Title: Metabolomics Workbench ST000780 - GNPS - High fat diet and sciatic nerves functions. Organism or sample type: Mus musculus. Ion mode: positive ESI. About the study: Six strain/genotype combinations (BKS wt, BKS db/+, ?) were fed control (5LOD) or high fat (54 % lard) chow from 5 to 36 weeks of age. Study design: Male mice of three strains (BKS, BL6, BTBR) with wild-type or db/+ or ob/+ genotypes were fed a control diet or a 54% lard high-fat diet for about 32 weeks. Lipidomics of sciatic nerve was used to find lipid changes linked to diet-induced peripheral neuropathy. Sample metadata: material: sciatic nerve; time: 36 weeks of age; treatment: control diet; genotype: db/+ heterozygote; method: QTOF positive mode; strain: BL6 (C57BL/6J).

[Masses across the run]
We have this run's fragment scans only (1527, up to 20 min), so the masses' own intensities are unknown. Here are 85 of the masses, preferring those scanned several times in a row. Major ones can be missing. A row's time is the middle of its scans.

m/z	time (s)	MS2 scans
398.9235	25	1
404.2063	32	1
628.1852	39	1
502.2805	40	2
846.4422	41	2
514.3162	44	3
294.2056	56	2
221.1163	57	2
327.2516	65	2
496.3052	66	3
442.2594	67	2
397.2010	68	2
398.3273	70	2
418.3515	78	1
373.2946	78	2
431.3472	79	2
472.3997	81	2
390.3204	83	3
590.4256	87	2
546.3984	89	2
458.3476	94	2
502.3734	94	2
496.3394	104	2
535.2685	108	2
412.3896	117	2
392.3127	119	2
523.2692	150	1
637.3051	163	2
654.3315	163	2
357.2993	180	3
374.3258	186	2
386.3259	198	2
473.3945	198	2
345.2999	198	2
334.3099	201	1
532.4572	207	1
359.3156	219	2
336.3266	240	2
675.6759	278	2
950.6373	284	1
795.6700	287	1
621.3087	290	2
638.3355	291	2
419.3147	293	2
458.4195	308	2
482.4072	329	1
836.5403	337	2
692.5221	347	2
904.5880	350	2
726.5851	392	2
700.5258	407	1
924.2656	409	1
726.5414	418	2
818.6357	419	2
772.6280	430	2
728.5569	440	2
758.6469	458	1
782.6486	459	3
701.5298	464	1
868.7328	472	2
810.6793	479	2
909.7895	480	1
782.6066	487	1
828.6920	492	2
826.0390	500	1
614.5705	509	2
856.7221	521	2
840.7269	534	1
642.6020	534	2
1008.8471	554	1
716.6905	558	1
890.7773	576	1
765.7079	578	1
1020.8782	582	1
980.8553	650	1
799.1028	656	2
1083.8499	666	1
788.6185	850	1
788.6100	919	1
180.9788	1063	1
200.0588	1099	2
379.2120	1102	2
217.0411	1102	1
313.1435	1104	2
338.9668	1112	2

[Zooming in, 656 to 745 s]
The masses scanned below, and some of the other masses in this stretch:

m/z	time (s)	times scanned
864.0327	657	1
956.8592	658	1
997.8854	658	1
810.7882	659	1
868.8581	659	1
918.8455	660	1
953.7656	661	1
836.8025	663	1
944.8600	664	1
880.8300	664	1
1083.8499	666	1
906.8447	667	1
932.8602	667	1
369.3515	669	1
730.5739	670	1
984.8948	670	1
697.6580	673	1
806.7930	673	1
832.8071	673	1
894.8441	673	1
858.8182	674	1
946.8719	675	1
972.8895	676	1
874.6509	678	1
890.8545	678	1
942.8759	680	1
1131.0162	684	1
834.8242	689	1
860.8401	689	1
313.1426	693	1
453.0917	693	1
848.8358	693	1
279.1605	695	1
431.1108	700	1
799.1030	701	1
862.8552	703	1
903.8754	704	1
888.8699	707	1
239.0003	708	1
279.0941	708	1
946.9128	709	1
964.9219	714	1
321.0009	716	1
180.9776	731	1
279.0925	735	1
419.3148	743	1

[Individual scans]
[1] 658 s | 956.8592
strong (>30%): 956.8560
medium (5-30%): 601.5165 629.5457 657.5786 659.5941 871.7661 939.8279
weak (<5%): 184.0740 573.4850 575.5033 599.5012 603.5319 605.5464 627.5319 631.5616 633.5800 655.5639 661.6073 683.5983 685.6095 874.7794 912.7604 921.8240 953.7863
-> Formula only (level 4): ion C61H114NO6+; adduct uncertain.
Fragment ions: 956.8560 = C61H114NO6+ precursor; 921.8240 = C61H109O5+ loss of H2O + NH3; 685.6095 = C45H81O4+; 683.5983 = C45H79O4+; 659.5941 = C43H79O4+; 657.5786 = C43H77O4+; 655.5639 = C43H75O4+; 633.5800 = C41H77O4+; 627.5319 = C41H71O4+; 603.5319 = C39H71O4+; 601.5165 = C39H69O4+; 599.5012 = C39H67O4+; 575.5033 = C37H67O4+; 573.4850 = C37H65O4+

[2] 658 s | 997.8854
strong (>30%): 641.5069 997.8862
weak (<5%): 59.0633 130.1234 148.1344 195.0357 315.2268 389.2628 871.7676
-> Composition C63H117N2O6+; not identified further. This ion alone may not settle the call.
Fragment ions: 997.8862 = C63H117N2O6+ precursor; 315.2268 = C16H31N2O4+; 130.1234 = C7H16NO+

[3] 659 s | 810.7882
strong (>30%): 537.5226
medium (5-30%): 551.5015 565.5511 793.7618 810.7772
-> Tentative composition C51H104NO5+.
Fragment ions: 793.7618 = C51H101O5+ loss of NH3; 537.5226 = C35H69O3+

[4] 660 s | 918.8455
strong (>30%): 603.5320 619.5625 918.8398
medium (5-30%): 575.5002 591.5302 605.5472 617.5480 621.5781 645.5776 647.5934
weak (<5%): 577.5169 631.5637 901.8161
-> Lipid: TG 55:2 (C58H108O6, [M+NH4]+). Sum composition; the individual chains are not resolved.
Fragment ions: 918.8398 = C58H112NO6+ precursor; 631.5637 = C41H75O4+; 621.5781 = C40H77O4+; 619.5625 = C40H75O4+; 617.5480 = C40H73O4+; 605.5472 = C39H73O4+; 603.5320 = C39H71O4+; 577.5169 = C37H69O4+; 575.5002 = C37H67O4+

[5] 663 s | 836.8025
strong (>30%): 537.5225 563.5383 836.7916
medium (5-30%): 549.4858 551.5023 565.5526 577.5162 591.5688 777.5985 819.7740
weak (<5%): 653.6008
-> Tentative composition C53H106NO5+.
Fragment ions: 591.5688 = C39H75O3+; 565.5526 = C37H73O3+; 563.5383 = C37H71O3+; 551.5023 = C35H67O4+; 537.5225 = C35H69O3+

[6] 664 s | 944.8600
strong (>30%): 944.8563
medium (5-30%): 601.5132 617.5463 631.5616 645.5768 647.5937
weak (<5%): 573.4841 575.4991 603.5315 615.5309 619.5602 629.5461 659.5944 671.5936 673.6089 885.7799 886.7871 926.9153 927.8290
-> Level 3: TG 57:3 | C60H110O6 | [M+NH4]+.
Fragment ions: 944.8563 = C60H114NO6+ precursor; 886.7871 = C56H104NO6+ loss of C4H10; 671.5936 = C44H79O4+; 647.5937 = C42H79O4+; 603.5315 = C39H71O4+

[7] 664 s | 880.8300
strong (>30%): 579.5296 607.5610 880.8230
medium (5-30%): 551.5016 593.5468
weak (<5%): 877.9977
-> Lipid: TG 52:0 (C55H106O6, [M+NH4]+).
Fragment ions: 551.5016 = C35H67O4+

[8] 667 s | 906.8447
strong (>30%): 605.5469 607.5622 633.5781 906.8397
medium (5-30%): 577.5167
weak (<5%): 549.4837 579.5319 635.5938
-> Lipid: TG 54:1 (C57H108O6, [M+NH4]+). Only the total of carbons and double bonds is known.
Fragment ions: 635.5938 = C41H79O4+; 633.5781 = C41H77O4+; 605.5469 = C39H73O4+; 579.5319 = C37H71O4+; 577.5167 = C37H69O4+

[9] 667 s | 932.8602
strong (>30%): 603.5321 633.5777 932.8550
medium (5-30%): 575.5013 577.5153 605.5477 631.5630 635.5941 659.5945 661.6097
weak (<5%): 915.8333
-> Lipid: TG 56:2 (C59H110O6, [M+NH4]+).
Fragment ions: 915.8333 = C59H111O6+ loss of NH3; 661.6097 = C43H81O4+; 659.5945 = C43H79O4+; 635.5941 = C41H79O4+; 631.5630 = C41H75O4+; 605.5477 = C39H73O4+; 603.5321 = C39H71O4+; 575.5013 = C37H67O4+

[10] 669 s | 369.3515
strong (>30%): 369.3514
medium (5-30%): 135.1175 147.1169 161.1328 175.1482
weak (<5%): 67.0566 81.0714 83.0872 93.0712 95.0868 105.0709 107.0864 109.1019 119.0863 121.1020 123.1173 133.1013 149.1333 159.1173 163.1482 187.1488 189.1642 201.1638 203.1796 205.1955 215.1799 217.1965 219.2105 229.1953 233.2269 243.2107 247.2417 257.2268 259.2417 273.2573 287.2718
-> Composition C27H45+; not identified further.
Fragment ions: 369.3514 = C27H45+ precursor; 287.2718 = C21H35+ loss of C6H10; 273.2573 = C20H33+ loss of C7H12; 259.2417 = C19H31+ loss of C8H14; 257.2268 = C19H29+ loss of C8H16; 247.2417 = C18H31+ loss of C9H14; 243.2107 = C18H27+ loss of C9H18; 233.2269 = C17H29+ loss of C10H16; 229.1953 = C17H25+ loss of C10H20; 219.2105 = C16H27+ loss of C11H18; 217.1965 = C16H25+ loss of C11H20; 215.1799 = C16H23+ loss of C11H22; 205.1955 = C15H25+ loss of C12H20; 203.1796 = C15H23+ loss of C12H22; 201.1638 = C15H21+ loss of C12H24; 189.1642 = C14H21+ loss of C13H24; 187.1488 = C14H19+ loss of C13H26; 175.1482 = C13H19+ loss of C14H26; 163.1482 = C12H19+; 161.1328 = C12H17+; 159.1173 = C12H15+; 149.1333 = C11H17+; 147.1169 = C11H15+; 135.1175 = C10H15+; 133.1013 = C10H13+; 123.1173 = C9H15+; 121.1020 = C9H13+; 119.0863 = C9H11+; 109.1019 = C8H13+; 107.0864 = C8H11+; 105.0709 = C8H9+; 95.0868 = C7H11+; 93.0712 = C7H9+

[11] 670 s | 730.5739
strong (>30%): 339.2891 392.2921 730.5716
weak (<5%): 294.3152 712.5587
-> Composition C41H81NO7P+; not identified further.
Fragment ions: 730.5716 = C41H81NO7P+ precursor; 392.2921 = C20H43NO4P+; 339.2891 = C21H39O3+

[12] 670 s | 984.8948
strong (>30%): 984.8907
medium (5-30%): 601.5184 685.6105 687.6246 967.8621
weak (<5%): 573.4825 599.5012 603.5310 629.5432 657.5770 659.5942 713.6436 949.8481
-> Composition C63H118NO6+; not identified further.
Fragment ions: 984.8907 = C63H118NO6+ precursor; 713.6436 = C47H85O4+; 687.6246 = C45H83O4+; 685.6105 = C45H81O4+; 601.5184 = C39H69O4+; 599.5012 = C39H67O4+

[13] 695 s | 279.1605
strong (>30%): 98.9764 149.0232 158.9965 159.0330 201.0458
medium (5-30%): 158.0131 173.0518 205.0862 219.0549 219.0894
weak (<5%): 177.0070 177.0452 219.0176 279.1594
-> Probably not a sample metabolite as such: calcium adduct ion, CaC13H28O2Na+.

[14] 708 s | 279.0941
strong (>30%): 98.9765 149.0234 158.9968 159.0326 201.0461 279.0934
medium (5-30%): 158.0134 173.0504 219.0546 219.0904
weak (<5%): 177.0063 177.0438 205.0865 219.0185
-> Composition C18H16OP+; not identified further. Much of the strong signal is not assigned to this ion.

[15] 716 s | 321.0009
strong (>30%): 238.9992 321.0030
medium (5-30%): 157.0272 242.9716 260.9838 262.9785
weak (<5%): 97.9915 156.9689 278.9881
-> Candidate ion formulas, none certain: C9H9N2O9S+ 0.31; C7H14O10PS+ 0.08.

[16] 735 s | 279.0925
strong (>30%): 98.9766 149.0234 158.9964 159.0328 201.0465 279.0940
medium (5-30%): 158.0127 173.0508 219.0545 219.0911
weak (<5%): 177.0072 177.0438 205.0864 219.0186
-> Composition C18H16OP+; not identified further. Much of the strong signal is not assigned to this ion.

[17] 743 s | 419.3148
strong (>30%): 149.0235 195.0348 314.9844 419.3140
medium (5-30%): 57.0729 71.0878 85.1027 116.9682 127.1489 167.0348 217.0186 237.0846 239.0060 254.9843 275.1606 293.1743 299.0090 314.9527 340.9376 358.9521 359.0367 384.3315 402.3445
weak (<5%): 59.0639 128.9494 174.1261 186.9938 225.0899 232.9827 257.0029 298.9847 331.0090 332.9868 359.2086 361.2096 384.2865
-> [M+H]+ of C26H42O4; probably Diisononyl phthalate, CC(C)CCCCCCOC(=O)c1ccccc1C(=O)OCCCCCCC(C)C or a near isomer.

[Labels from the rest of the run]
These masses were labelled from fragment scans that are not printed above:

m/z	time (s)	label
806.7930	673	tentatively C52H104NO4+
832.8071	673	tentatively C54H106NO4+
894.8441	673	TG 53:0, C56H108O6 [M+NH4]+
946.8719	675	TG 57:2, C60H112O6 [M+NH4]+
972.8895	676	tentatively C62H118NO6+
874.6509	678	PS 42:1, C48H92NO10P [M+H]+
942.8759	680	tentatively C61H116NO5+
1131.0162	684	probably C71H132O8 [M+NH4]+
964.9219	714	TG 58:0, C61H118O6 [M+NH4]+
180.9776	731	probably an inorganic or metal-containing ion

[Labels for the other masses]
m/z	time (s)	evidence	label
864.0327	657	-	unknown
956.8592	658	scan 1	C61H114NO6+
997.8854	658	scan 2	probably C63H117N2O6+
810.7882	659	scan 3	tentatively C51H104NO5+
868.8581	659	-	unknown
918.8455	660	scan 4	TG 55:2, C58H108O6 [M+NH4]+
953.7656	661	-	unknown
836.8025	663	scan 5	tentatively C53H106NO5+
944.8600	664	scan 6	TG 57:3, C60H110O6 [M+NH4]+
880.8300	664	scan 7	TG 52:0, C55H106O6 [M+NH4]+
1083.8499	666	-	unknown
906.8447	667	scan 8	TG 54:1, C57H108O6 [M+NH4]+
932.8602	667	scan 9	TG 56:2, C59H110O6 [M+NH4]+
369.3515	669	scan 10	C27H45+
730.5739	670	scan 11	C41H81NO7P+
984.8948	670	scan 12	C63H118NO6+
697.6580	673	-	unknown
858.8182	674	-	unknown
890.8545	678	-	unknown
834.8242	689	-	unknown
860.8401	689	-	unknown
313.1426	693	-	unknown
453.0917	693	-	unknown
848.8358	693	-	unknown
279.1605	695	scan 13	probably a calcium adduct ion
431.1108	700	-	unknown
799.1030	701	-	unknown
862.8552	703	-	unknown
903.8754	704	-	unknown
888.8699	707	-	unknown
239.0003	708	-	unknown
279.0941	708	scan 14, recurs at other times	probably C18H16OP+ (the spectrum may be mixed) (perhaps background, or a peak's tail)
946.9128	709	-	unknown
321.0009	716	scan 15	unknown
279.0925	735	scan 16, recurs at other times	probably C18H16OP+ (the spectrum may be mixed) (perhaps background, or a peak's tail)
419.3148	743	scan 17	likely Diisononyl phthalate or an isomer, C26H42O4 [M+H]+, usually a lab contaminant